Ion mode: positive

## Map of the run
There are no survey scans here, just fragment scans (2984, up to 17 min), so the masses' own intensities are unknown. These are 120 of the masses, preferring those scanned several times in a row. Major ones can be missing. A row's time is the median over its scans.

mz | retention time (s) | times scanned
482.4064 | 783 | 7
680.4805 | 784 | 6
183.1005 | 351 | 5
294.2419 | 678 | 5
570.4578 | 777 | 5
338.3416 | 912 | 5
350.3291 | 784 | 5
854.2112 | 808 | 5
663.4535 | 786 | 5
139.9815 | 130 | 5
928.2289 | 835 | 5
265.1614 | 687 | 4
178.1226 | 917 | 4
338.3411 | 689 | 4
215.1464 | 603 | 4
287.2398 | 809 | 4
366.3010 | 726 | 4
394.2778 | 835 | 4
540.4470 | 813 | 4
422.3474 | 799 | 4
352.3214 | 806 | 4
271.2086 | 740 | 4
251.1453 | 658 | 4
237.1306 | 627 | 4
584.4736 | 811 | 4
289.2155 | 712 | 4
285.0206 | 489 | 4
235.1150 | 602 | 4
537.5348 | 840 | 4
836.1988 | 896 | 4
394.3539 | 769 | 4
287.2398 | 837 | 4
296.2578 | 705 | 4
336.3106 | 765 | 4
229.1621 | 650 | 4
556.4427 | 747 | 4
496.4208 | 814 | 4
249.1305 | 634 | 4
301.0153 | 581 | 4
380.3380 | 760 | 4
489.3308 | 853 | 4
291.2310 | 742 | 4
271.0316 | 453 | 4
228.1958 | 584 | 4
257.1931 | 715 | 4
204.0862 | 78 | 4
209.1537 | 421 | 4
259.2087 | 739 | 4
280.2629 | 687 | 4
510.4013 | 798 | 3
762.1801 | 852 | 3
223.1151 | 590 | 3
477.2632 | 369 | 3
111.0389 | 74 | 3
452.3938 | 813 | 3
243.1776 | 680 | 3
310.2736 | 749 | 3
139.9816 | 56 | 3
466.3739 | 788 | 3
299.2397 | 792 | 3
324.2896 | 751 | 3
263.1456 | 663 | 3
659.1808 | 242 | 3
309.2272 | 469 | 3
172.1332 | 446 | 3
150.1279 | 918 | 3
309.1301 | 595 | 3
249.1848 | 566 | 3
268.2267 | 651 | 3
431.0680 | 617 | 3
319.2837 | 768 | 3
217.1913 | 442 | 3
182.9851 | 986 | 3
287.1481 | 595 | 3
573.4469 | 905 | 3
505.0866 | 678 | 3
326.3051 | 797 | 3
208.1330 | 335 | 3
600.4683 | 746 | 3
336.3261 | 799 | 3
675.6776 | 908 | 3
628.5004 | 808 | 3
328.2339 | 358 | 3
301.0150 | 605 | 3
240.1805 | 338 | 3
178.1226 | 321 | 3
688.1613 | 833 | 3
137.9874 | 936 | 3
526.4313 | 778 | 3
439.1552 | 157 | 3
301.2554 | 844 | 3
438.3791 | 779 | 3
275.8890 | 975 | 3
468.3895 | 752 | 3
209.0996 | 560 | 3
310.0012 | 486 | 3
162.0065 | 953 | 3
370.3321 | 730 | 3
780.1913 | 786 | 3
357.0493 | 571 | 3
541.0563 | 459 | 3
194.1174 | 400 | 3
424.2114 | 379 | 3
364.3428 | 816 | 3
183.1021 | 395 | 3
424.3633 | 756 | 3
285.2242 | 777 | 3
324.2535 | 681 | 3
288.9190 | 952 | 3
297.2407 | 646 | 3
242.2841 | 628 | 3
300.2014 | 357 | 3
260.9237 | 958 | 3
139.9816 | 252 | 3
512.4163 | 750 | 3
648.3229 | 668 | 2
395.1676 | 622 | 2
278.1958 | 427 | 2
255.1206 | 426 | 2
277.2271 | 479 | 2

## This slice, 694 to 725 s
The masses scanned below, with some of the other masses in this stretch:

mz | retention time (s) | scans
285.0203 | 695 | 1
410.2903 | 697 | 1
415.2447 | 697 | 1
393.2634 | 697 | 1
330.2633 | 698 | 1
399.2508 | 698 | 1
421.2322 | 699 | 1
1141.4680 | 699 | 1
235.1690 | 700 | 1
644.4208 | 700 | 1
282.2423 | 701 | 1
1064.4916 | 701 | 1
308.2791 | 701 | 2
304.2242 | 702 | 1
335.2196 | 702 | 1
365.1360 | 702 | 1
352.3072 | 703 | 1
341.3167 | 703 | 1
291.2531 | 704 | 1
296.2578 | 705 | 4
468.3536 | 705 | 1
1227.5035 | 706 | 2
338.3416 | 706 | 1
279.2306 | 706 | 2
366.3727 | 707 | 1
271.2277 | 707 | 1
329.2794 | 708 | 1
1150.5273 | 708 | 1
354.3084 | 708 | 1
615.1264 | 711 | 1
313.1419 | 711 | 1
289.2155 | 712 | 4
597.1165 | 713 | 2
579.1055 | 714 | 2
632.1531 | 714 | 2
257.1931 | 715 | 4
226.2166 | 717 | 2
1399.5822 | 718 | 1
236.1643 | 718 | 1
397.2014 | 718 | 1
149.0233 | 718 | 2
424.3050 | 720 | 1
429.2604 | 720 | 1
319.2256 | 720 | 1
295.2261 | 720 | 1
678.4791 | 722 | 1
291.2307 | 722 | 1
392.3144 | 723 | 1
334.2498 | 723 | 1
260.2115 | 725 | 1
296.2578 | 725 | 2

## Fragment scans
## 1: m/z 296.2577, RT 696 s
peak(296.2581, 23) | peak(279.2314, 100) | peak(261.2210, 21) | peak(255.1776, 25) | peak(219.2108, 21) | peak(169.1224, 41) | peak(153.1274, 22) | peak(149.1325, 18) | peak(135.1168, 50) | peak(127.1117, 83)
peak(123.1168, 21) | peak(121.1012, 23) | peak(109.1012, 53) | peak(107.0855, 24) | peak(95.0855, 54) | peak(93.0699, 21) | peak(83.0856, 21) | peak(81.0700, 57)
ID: Ion formula C18H34NO2+; adduct and structure open.
Peak formulas, by exact mass:
- 81.0700 = C6H9+
- 83.0856 = C6H11+
- 93.0699 = C7H9+
- 95.0855 = C7H11+
- 107.0855 = C8H11+ (C10H23NO2 lost)
- 109.1012 = C8H13+ (C10H21NO2 lost)
- 121.1012 = C9H13+ (C9H21NO2 lost)
- 123.1168 = C9H15+ (C9H19NO2 lost)
- 127.1117 = C8H15O+ (C10H19NO lost)
- 135.1168 = C10H15+ (C8H19NO2 lost)
- 149.1325 = C11H17+ (C7H17NO2 lost)
- 153.1274 = C10H17O+ (C8H17NO lost)
- 169.1224 = C10H17O2+ (C8H17N lost)
- 219.2108 = C16H27+ (C2H7NO2 lost)
- 261.2210 = C18H29O+ (H2O + NH3 lost)
- 279.2314 = C18H31O2+ (NH3 lost)
- 296.2581 = C18H34NO2+ (precursor)

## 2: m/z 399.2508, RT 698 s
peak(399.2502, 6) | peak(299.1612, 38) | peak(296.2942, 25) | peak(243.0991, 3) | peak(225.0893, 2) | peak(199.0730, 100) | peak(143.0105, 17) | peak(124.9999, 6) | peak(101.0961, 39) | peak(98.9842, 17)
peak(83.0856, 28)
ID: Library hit: Tri(butoxyethyl)phosphate; C18H39O7P; [M+H]+; CCCCOCCOP(=O)(OCCOCCCC)OCCOCCCC.
Peak formulas, by exact mass:
- 83.0856 = C6H11+
- 98.9842 = H4O4P+
- 101.0961 = C6H13O+ from *CCOCCCC
- 124.9999 = C2H6O4P+
- 143.0105 = C2H8O5P+
- 199.0730 = C6H16O5P+
- 225.0893 = C8H18O5P+ (C10H22O2 lost)
- 243.0991 = C8H20O6P+ (C10H20O lost)
- 299.1612 = C12H28O6P+ from *OP(=O)(OCCOCCCC)OCCOCCCC
- 399.2502 = C18H40O7P+ (precursor)

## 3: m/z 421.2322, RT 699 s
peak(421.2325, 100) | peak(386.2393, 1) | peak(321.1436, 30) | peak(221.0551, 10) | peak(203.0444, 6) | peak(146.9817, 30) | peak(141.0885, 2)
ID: Comes out with scan 2, and together they fit one molecule, C18H39O7P, as [M+H]+ there and [M+Na]+ here. So this ion is probably C18H39NaO7P+.
Ranked candidates for C18H39O7P [M+Na]+:
- 0.17 Tri(butoxyethyl)phosphate, CCCCOCCOP(=O)(OCCOCCCC)OCCOCCCC
- 0.83 other
Peak formulas, by exact mass:
- 141.0885 = C6H14NaO2+
- 146.9817 = C2H5NaO4P+
- 203.0444 = C6H13NaO4P+
- 221.0551 = C6H15NaO5P+
- 321.1436 = C12H27NaO6P+ (C6H12O lost)
- 421.2325 = C18H39NaO7P+ (precursor)

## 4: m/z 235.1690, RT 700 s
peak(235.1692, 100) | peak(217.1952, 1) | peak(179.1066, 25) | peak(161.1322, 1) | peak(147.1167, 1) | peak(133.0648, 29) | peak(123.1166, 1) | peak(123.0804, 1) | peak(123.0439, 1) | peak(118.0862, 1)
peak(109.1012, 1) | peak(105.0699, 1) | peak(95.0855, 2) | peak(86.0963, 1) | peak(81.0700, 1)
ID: C15H23O2+; most likely C15H22O2 as [M+H]+. No structure assigned.
Ranked candidates for C15H22O2 [M+H]+:
- 0.14 3,5-Ditert-butyl-4-hydroxybenzaldehyde, CC(C)(C)c1cc(C=O)cc(C(C)(C)C)c1O
- 0.03 3,5-Di-tert-butylsalicylaldehyde, CC(C)(C)c1cc(C=O)c(O)c(C(C)(C)C)c1
- 0.83 other
Peak formulas, by exact mass:
- 81.0700 = C6H9+ (C9H14O2 lost)
- 95.0855 = C7H11+ (C8H12O2 lost)
- 133.0648 = C9H9O+ (C6H14O lost)
- 179.1066 = C11H15O2+ (C4H8 lost)
- 235.1692 = C15H23O2+ (precursor)

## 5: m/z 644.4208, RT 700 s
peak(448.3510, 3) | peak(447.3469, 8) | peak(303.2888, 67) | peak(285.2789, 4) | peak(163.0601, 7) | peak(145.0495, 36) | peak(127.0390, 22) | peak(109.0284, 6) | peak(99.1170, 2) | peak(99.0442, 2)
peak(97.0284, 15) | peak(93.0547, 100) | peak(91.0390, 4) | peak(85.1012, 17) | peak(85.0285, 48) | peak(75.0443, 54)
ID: C30H62NO13+; most likely C30H58O13 as [M+NH4]+. No structure assigned. Class: Glycerolipids.
Ranked candidates for C30H58O13 [M+NH4]+:
- 0.13 CCCCCCCCCCCCCCCOCC(O)COC1OC(CO)C(O)C(OC2OC(CO)C(O)C(O)C2O)C1O
- 0.11 GGL 2, CCC(C)CCCCCCCCCCCOCC(O)COC1OC(CO)C(O)C(OC2OC(CO)C(O)C(O)C2O)C1O
- 0.76 other
Peak formulas, by exact mass:
- 75.0443 = C3H7O2+
- 85.0285 = C4H5O2+
- 85.1012 = C6H13+
- 93.0547 = C3H9O3+
- 97.0284 = C5H5O2+
- 109.0284 = C6H5O2+
- 127.0390 = C6H7O3+
- 145.0495 = C6H9O4+
- 163.0601 = C6H11O5+
- 303.2888 = C18H39O3+
- 447.3469 = C28H47O4+

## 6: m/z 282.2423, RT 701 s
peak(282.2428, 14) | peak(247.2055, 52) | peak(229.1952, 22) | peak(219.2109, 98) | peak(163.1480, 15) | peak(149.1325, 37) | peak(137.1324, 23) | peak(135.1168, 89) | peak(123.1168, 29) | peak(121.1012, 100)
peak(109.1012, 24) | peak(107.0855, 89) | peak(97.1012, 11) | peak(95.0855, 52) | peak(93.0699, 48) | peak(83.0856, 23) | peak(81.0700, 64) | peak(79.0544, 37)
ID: Tentative composition C17H32NO2+.
Peak formulas, by exact mass:
- 79.0544 = C6H7+
- 81.0700 = C6H9+
- 83.0856 = C6H11+ (C11H21NO2 lost)
- 93.0699 = C7H9+ (C10H23NO2 lost)
- 95.0855 = C7H11+ (C10H21NO2 lost)
- 97.1012 = C7H13+ (C10H19NO2 lost)
- 107.0855 = C8H11+ (C9H21NO2 lost)
- 109.1012 = C8H13+ (C9H19NO2 lost)
- 121.1012 = C9H13+ (C8H19NO2 lost)
- 123.1168 = C9H15+ (C8H17NO2 lost)
- 135.1168 = C10H15+ (C7H17NO2 lost)
- 137.1324 = C10H17+ (C7H15NO2 lost)
- 149.1325 = C11H17+ (C6H15NO2 lost)
- 163.1480 = C12H19+ (C5H13NO2 lost)
- 219.2109 = C16H27+ (CH5NO2 lost)
- 229.1952 = C17H25+ (2 H2O + NH3 lost)
- 247.2055 = C17H27O+ (H2O + NH3 lost)
- 282.2428 = C17H32NO2+ (precursor)

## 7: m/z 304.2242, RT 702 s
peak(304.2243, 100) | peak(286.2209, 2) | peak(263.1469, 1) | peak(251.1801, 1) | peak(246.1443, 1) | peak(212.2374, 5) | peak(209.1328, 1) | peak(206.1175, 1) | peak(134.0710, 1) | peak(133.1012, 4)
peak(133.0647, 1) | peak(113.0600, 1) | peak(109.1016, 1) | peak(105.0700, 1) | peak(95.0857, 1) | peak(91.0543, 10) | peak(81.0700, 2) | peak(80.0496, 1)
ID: Fragments with one fitting formula: 113.0600 C6H9O2+, 109.1016 C8H13+, 95.0857 C7H11+, 91.0543 C7H7+, 81.0700 C6H9+, 80.0496 C5H6N+. Commonly read as 91.0543 (benzyl or tropylium), though other structures fit. No formula scored well. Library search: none.

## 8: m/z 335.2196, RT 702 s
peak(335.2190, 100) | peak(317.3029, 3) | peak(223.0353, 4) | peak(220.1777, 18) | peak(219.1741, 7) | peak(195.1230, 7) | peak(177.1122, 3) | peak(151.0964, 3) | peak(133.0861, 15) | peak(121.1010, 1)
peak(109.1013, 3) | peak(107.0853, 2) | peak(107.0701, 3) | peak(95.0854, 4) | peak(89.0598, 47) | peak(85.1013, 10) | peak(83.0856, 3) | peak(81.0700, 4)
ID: C18H32NaO4+; most likely C18H32O4 as [M+Na]+. No structure assigned.
Peak formulas, by exact mass:
- 81.0700 = C6H9+
- 83.0856 = C6H11+
- 85.1013 = C6H13+
- 95.0854 = C7H11+
- 107.0701 = C4H11O3+
- 107.0853 = C8H11+
- 109.1013 = C8H13+
- 151.0964 = C6H15O4+ (C12H17Na lost)
- 219.1741 = C15H23O+
- 335.2190 = C18H32NaO4+ (precursor)

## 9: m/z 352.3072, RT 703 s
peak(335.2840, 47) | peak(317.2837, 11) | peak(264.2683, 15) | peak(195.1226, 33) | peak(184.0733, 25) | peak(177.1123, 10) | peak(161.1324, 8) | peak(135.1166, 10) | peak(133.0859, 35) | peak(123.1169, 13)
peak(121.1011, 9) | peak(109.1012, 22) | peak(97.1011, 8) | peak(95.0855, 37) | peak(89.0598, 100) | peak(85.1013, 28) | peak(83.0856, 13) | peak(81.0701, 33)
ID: C18H42NO5+; most likely C18H38O5 as [M+NH4]+. No structure assigned. Class: Organooxygen compounds.
Ranked candidates for C18H38O5 [M+NH4]+:
- 0.19 2-[2-[2-(2-decoxyethoxy)ethoxy]ethoxy]ethanol, CCCCCCCCCCOCCOCCOCCOCCO
- 0.81 other
Peak formulas, by exact mass:
- 81.0701 = C6H9+
- 83.0856 = C6H11+
- 85.1013 = C6H13+
- 95.0855 = C7H11+
- 97.1011 = C7H13+
- 109.1012 = C8H13+
- 121.1011 = C9H13+
- 123.1169 = C9H15+
- 135.1166 = C10H15+
- 161.1324 = C12H17+
- 195.1226 = C8H19O5+ (C10H23N lost)

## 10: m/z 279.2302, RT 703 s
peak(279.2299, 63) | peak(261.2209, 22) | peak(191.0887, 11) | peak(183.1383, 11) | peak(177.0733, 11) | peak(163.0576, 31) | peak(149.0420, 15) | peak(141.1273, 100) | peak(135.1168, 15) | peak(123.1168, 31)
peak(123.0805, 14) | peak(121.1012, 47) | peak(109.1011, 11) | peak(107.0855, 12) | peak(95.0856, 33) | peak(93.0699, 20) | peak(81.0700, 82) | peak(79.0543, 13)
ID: Ion formula C18H31O2+; adduct and structure open.
Peak formulas, by exact mass:
- 79.0543 = C6H7+
- 81.0700 = C6H9+ (C12H22O2 lost)
- 93.0699 = C7H9+ (C11H22O2 lost)
- 95.0856 = C7H11+ (C11H20O2 lost)
- 107.0855 = C8H11+ (C10H20O2 lost)
- 109.1011 = C8H13+ (C10H18O2 lost)
- 121.1012 = C9H13+ (C9H18O2 lost)
- 123.0805 = C8H11O+ (C10H20O lost)
- 123.1168 = C9H15+ (C9H16O2 lost)
- 135.1168 = C10H15+ (C8H16O2 lost)
- 141.1273 = C9H17O+ (C9H14O lost)
- 183.1383 = C11H19O2+ (C7H12 lost)
- 261.2209 = C18H29O+ (H2O lost)
- 279.2299 = C18H31O2+ (precursor)

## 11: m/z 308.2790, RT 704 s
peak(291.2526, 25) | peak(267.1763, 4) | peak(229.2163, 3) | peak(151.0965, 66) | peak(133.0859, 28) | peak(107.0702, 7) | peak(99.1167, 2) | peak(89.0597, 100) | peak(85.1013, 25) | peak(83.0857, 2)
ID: Tentatively 2-[2-(2-decoxyethoxy)ethoxy]ethanol, CCCCCCCCCCOCCOCCOCCO or a related isomer (C16H34O4, [M+NH4]+). Class: Organooxygen compounds.
Peak formulas, by exact mass:
- 85.1013 = C6H13+
- 107.0702 = C4H11O3+
- 151.0965 = C6H15O4+ (C10H23N lost)
- 291.2526 = C16H35O4+ (NH3 lost)

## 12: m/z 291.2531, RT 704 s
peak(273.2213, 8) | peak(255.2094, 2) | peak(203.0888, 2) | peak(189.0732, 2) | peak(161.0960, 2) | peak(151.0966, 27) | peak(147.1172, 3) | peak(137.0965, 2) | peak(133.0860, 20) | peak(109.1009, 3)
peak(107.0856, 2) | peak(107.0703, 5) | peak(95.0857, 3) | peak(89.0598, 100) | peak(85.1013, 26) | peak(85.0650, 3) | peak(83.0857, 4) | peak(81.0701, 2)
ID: Comes out with scan 11, and the two masses fit one molecule, C16H34O4, as [M+NH4]+ there and [M+H]+ here. That would make the ion C16H35O4+.
Peak formulas, by exact mass:
- 83.0857 = C6H11+
- 85.1013 = C6H13+
- 107.0703 = C4H11O3+ (C12H24O lost)
- 151.0966 = C6H15O4+ (C10H20 lost)

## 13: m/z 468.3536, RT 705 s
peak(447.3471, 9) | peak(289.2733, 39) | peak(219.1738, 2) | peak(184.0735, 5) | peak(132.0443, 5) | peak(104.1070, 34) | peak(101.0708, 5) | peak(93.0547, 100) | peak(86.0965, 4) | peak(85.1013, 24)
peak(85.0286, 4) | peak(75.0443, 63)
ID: Fragments with one fitting formula: 104.1070 C5H14NO+, 101.0708 C4H9N2O+, 93.0547 C3H9O3+, 85.1013 C6H13+, 75.0443 C3H7O2+. Commonly read as 104.1070 (choline), though other structures fit. Candidate ion formulas, none certain: C23H50NO8+, score 0.39. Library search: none.

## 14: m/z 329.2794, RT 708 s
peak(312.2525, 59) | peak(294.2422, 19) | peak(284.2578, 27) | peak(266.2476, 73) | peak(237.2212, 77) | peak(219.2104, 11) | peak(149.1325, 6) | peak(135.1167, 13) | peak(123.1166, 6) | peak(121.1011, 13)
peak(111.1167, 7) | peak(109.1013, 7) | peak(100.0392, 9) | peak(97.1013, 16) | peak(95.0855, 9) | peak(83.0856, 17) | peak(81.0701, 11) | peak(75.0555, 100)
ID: C18H37N2O3+; most likely C18H36N2O3 as [M+H]+. No structure assigned.
Peak formulas, by exact mass:
- 75.0555 = C2H7N2O+
- 81.0701 = C6H9+
- 83.0856 = C6H11+
- 95.0855 = C7H11+
- 97.1013 = C7H13+
- 100.0392 = C4H6NO2+
- 109.1013 = C8H13+
- 111.1167 = C8H15+
- 121.1011 = C9H13+
- 123.1166 = C9H15+
- 135.1167 = C10H15+
- 149.1325 = C11H17+
- 219.2104 = C16H27+
- 237.2212 = C16H29O+ (C2H8N2O2 lost)
- 266.2476 = C17H32NO+ (CH5NO2 lost)
- 284.2578 = C17H34NO2+ (CH3NO lost)
- 294.2422 = C18H32NO2+ (H2O + NH3 lost)
- 312.2525 = C18H34NO3+ (NH3 lost)

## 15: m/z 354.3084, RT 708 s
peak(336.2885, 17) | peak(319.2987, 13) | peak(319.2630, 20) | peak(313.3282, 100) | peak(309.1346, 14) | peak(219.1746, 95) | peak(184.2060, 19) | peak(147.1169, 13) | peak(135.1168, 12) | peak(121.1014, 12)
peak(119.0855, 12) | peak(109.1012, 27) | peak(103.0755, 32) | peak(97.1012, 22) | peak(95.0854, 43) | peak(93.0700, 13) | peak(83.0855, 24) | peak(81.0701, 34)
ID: Fragments with one fitting formula: 147.1169 C11H15+, 135.1168 C10H15+, 121.1014 C9H13+, 119.0855 C9H11+, 109.1012 C8H13+, 97.1012 C7H13+, 95.0854 C7H11+, 93.0700 C7H9+, 83.0855 C6H11+, 81.0701 C6H9+. No formula scored well. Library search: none.

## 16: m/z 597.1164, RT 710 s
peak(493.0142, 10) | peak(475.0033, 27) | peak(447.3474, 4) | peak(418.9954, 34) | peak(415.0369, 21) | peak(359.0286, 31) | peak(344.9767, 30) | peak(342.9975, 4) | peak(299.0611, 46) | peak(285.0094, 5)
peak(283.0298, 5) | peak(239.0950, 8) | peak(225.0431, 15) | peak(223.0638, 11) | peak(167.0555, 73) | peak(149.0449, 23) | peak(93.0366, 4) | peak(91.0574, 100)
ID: Reads as siloxane background ion.

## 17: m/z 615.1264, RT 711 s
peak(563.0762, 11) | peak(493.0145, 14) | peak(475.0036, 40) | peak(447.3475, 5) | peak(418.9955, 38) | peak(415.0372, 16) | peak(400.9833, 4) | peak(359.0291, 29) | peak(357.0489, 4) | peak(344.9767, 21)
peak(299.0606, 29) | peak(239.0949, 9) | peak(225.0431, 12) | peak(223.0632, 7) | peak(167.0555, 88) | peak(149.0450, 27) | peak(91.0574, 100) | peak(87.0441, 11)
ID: Reads as siloxane background ion.

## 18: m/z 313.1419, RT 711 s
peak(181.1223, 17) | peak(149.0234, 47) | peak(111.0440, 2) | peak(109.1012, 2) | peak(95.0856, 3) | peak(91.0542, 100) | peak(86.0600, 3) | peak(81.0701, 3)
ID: Benzyl butyl phthalate, CCCCOC(=O)c1ccccc1C(=O)OCc1ccccc1 or a close isomer (C19H20O4, [M+H]+). Class: Benzene and substituted derivatives.
Peak formulas, by exact mass:
- 91.0542 = C7H7+
- 149.0234 = C8H5O3+ (C11H16O lost)
- 181.1223 = C11H17O2+ (C8H4O2 lost)

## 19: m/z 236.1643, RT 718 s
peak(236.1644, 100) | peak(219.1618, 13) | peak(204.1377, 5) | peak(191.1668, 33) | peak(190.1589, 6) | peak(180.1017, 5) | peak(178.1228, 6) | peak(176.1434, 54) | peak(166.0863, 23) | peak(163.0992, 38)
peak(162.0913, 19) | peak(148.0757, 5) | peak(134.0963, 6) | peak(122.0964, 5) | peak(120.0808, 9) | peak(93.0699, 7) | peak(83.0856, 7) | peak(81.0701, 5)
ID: C14H22NO2+; most likely C14H21NO2 as [M+H]+. No structure assigned.
Peak formulas, by exact mass:
- 81.0701 = C6H9+ (C8H13NO2 lost)
- 83.0856 = C6H11+ (C8H11NO2 lost)
- 93.0699 = C7H9+ (C7H13NO2 lost)
- 120.0808 = C8H10N+ (C6H12O2 lost)
- 122.0964 = C8H12N+ (C6H10O2 lost)
- 134.0963 = C9H12N+ (C5H10O2 lost)
- 148.0757 = C9H10NO+ (C5H12O lost)
- 162.0913 = C10H12NO+ (C4H10O lost)
- 163.0992 = C10H13NO+•
- 166.0863 = C9H12NO2+ (C5H10 lost)
- 176.1434 = C12H18N+ (C2H4O2 lost)
- 178.1228 = C11H16NO+ (C3H6O lost)
- 180.1017 = C10H14NO2+ (C4H8 lost)
- 190.1589 = C13H20N+ (CH2O2 lost)
- 191.1668 = C13H21N+•
- 204.1377 = C13H18NO+ (CH4O lost)
- 219.1618 = C14H21NO+•
- 236.1644 = C14H22NO2+ (precursor)

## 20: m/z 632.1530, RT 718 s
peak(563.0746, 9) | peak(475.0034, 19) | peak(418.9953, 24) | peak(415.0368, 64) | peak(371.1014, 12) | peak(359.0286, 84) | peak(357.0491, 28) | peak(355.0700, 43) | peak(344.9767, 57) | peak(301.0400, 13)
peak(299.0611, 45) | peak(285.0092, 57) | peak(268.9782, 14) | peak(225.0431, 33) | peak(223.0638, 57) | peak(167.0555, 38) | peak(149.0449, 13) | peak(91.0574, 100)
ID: Reads as siloxane background ion.

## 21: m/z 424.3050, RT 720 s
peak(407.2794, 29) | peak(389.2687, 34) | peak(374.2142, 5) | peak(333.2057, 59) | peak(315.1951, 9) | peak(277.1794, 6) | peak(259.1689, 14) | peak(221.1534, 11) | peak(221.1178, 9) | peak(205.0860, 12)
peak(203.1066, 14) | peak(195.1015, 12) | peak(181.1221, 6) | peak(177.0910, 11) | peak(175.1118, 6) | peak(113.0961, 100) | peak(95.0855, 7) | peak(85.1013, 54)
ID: C24H42NO5+; most likely C24H38O5 as [M+NH4]+. No structure assigned.
Peak formulas, by exact mass:
- 85.1013 = C6H13+
- 95.0855 = C7H11+
- 113.0961 = C7H13O+
- 175.1118 = C12H15O+
- 177.0910 = C11H13O2+
- 181.1221 = C11H17O2+
- 195.1015 = C11H15O3+
- 203.1066 = C13H15O2+
- 205.0860 = C12H13O3+
- 221.1178 = C13H17O3+
- 221.1534 = C14H21O2+
- 277.1794 = C17H25O3+ (C7H17NO2 lost)
- 389.2687 = C24H37O4+ (H2O + NH3 lost)
- 407.2794 = C24H39O5+ (NH3 lost)

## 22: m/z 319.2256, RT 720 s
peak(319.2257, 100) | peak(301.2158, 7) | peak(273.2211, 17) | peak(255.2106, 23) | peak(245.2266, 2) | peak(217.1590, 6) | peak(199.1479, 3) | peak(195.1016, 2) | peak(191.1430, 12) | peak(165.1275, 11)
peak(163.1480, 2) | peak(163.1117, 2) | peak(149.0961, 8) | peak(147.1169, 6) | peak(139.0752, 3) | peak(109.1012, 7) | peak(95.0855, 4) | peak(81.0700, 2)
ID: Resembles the [M+H-H2O]+ spectrum of 7-hydroxy-1,4a-dimethyl-9-oxo-7-propan-2-yl-2,3,4,4b,5,6,10,10a-octahydrophenanthrene-1-carboxylic acid (CC(C)C1(O)C=C2C(=O)CC3C(C)(C(=O)O)CCCC3(C)C2CC1, m/z 317.2111); the precursor differs by +H2. (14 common, 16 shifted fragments) That gives C20H31O3+. Suggests two more hydrogens (a reduced form). The formula is firmer than the structure.
Peak formulas, by exact mass:
- 81.0700 = C6H9+
- 95.0855 = C7H11+
- 109.1012 = C8H13+
- 139.0752 = C8H11O2+ (C12H20O lost)
- 147.1169 = C11H15+ (C9H16O3 lost)
- 149.0961 = C10H13O+ (C10H18O2 lost)
- 163.1117 = C11H15O+ (C9H16O2 lost)
- 163.1480 = C12H19+ (C8H12O3 lost)
- 165.1275 = C11H17O+ (C9H14O2 lost)
- 191.1430 = C13H19O+ (C7H12O2 lost)
- 199.1479 = C15H19+ (C5H12O3 lost)
- 217.1590 = C15H21O+ (C5H10O2 lost)
- 245.2266 = C18H29+ (C2H2O3 lost)
- 255.2106 = C19H27+ (CH2O2 + H2O lost)
- 273.2211 = C19H29O+ (CH2O2 lost)
- 301.2158 = C20H29O2+ (H2O lost)
- 319.2257 = C20H31O3+ (precursor)

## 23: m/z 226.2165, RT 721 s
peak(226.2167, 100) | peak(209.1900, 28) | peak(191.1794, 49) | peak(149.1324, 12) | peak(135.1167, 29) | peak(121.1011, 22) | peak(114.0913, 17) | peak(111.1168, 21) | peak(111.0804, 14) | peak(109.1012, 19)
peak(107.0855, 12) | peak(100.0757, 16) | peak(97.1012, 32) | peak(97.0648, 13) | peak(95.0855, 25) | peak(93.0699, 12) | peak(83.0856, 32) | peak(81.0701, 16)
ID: Tentative composition C14H28NO+.
Peak formulas, by exact mass:
- 81.0701 = C6H9+ (C8H19NO lost)
- 83.0856 = C6H11+ (C8H17NO lost)
- 93.0699 = C7H9+
- 95.0855 = C7H11+ (C7H17NO lost)
- 97.0648 = C6H9O+ (C8H19N lost)
- 97.1012 = C7H13+ (C7H15NO lost)
- 100.0757 = C5H10NO+ (C9H18 lost)
- 107.0855 = C8H11+
- 109.1012 = C8H13+ (C6H15NO lost)
- 111.0804 = C7H11O+ (C7H17N lost)
- 111.1168 = C8H15+ (C6H13NO lost)
- 114.0913 = C6H12NO+ (C8H16 lost)
- 121.1011 = C9H13+
- 149.1324 = C11H17+
- 191.1794 = C14H23+ (H2O + NH3 lost)
- 209.1900 = C14H25O+ (NH3 lost)
- 226.2167 = C14H28NO+ (precursor)

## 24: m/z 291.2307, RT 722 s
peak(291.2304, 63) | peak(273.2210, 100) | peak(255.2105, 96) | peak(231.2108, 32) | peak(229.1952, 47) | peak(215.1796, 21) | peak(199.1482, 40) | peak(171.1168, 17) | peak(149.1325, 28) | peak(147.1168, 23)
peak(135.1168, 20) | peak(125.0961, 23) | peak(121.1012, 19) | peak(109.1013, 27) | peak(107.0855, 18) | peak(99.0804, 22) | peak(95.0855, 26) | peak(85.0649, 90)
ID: Ion formula C19H31O2+; adduct and structure open. May be an in-source fragment.
Peak formulas, by exact mass:
- 85.0649 = C5H9O+
- 95.0855 = C7H11+ (C12H20O2 lost)
- 99.0804 = C6H11O+ (C13H20O lost)
- 107.0855 = C8H11+ (C11H20O2 lost)
- 109.1013 = C8H13+ (C11H18O2 lost)
- 121.1012 = C9H13+ (C10H18O2 lost)
- 125.0961 = C8H13O+ (C11H18O lost)
- 135.1168 = C10H15+ (C9H16O2 lost)
- 147.1168 = C11H15+ (C8H16O2 lost)
- 149.1325 = C11H17+ (C8H14O2 lost)
- 215.1796 = C16H23+ (C3H8O2 lost)
- 229.1952 = C17H25+ (C2H6O2 lost)
- 231.2108 = C17H27+ (C2H4O2 lost)
- 255.2105 = C19H27+ (2 H2O lost)
- 273.2210 = C19H29O+ (H2O lost)
- 291.2304 = C19H31O2+ (precursor)

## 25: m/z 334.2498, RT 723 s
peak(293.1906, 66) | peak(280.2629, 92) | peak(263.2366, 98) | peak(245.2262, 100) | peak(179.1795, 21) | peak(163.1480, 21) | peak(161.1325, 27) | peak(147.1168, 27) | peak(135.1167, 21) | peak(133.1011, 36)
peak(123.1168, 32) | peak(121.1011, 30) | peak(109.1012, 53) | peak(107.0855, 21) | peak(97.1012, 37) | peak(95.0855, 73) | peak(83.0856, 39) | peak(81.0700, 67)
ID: Fragments with one fitting formula: 163.1480 C12H19+, 161.1325 C12H17+, 147.1168 C11H15+, 135.1167 C10H15+, 133.1011 C10H13+, 123.1168 C9H15+, 121.1011 C9H13+, 109.1012 C8H13+, 107.0855 C8H11+, 97.1012 C7H13+, 95.0855 C7H11+, 83.0856 C6H11+, 81.0700 C6H9+. No formula scored well. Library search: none.

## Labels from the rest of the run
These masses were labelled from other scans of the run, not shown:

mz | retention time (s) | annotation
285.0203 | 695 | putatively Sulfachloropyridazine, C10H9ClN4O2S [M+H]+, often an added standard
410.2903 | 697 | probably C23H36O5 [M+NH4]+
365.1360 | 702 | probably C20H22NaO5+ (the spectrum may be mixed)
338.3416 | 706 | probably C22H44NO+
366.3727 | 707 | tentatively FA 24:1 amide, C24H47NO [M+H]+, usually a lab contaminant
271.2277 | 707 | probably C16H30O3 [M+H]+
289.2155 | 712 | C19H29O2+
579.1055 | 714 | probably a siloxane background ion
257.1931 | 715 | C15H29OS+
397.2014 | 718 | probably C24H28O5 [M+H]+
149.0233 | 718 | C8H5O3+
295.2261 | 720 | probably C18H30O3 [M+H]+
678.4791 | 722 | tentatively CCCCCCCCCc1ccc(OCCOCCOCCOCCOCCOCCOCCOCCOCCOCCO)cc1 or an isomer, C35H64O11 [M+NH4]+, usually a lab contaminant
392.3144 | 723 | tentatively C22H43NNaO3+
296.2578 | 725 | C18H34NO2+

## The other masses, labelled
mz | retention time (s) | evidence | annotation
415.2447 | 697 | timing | probably [M+Na]+ of the molecule that gives 410.2903 (C23H36O5)
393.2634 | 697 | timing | probably [M+H]+ of the molecule that gives 410.2903 (C23H36O5)
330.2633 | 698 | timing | probably [M+NH4]+ of the molecule that gives 335.2196 (C18H32O4)
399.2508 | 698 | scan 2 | putatively Tri(butoxyethyl)phosphate, C18H39O7P [M+H]+, usually a lab contaminant
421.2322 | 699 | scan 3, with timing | probably [M+Na]+ of the molecule that gives 399.2508 (putatively Tri(butoxyethyl)phosphate), usually a lab contaminant
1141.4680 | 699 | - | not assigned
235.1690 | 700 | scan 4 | probably C15H22O2 [M+H]+
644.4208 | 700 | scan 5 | probably C30H58O13 [M+NH4]+
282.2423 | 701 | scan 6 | tentatively C17H32NO2+
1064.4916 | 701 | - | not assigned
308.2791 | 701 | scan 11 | tentatively 2-[2-(2-decoxyethoxy)ethoxy]ethanol or an isomer, C16H34O4 [M+NH4]+, usually a lab contaminant
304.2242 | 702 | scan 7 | not assigned
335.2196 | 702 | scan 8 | probably C18H32O4 [M+Na]+
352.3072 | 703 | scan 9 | probably C18H38O5 [M+NH4]+
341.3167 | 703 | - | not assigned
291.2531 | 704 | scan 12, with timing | probably [M+H]+ of the molecule that gives 308.2791 (tentatively 2-[2-(2-decoxyethoxy)ethoxy]ethanol or an isomer), usually a lab contaminant
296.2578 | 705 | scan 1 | C18H34NO2+
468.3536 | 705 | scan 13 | not assigned
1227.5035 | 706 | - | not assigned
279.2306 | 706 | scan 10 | C18H31O2+
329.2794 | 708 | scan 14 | probably C18H36N2O3 [M+H]+
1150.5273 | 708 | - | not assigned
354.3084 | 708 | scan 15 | not assigned
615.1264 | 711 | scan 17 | probably a siloxane background ion
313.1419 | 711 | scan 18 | Benzyl butyl phthalate or an isomer, C19H20O4 [M+H]+, usually a lab contaminant
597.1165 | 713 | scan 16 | probably a siloxane background ion
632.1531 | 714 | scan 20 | probably a siloxane background ion
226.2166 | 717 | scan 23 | tentatively C14H28NO+
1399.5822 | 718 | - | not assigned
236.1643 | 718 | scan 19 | probably C14H21NO2 [M+H]+
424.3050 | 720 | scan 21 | probably C24H38O5 [M+NH4]+
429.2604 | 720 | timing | probably [M+Na]+ of the molecule that gives 424.3050 (C24H38O5)
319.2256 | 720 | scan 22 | C20H31O3+
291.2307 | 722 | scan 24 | C19H31O2+
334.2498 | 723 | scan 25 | not assigned
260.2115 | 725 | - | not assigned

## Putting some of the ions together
- At 697 s, 3 masses probably come from one molecule, C23H36O5: 410.2903 [M+NH4]+, 393.2634 [M+H]+ and 415.2447 [M+Na]+.
- At 698 s, 2 masses probably come from one molecule, putatively Tri(butoxyethyl)phosphate (C18H39O7P), usually a lab contaminant: 399.2508 [M+H]+ and 421.2322 [M+Na]+.
- At 701 s, 2 masses probably come from one molecule, tentatively 2-[2-(2-decoxyethoxy)ethoxy]ethanol or an isomer (C16H34O4), usually a lab contaminant: 308.2791 [M+NH4]+ and 291.2531 [M+H]+.
- At 702 s, 2 masses probably come from one molecule, C18H32O4: 335.2196 [M+Na]+ and 330.2633 [M+NH4]+.
- At 720 s, 2 masses probably come from one molecule, C24H38O5: 424.3050 [M+NH4]+ and 429.2604 [M+Na]+.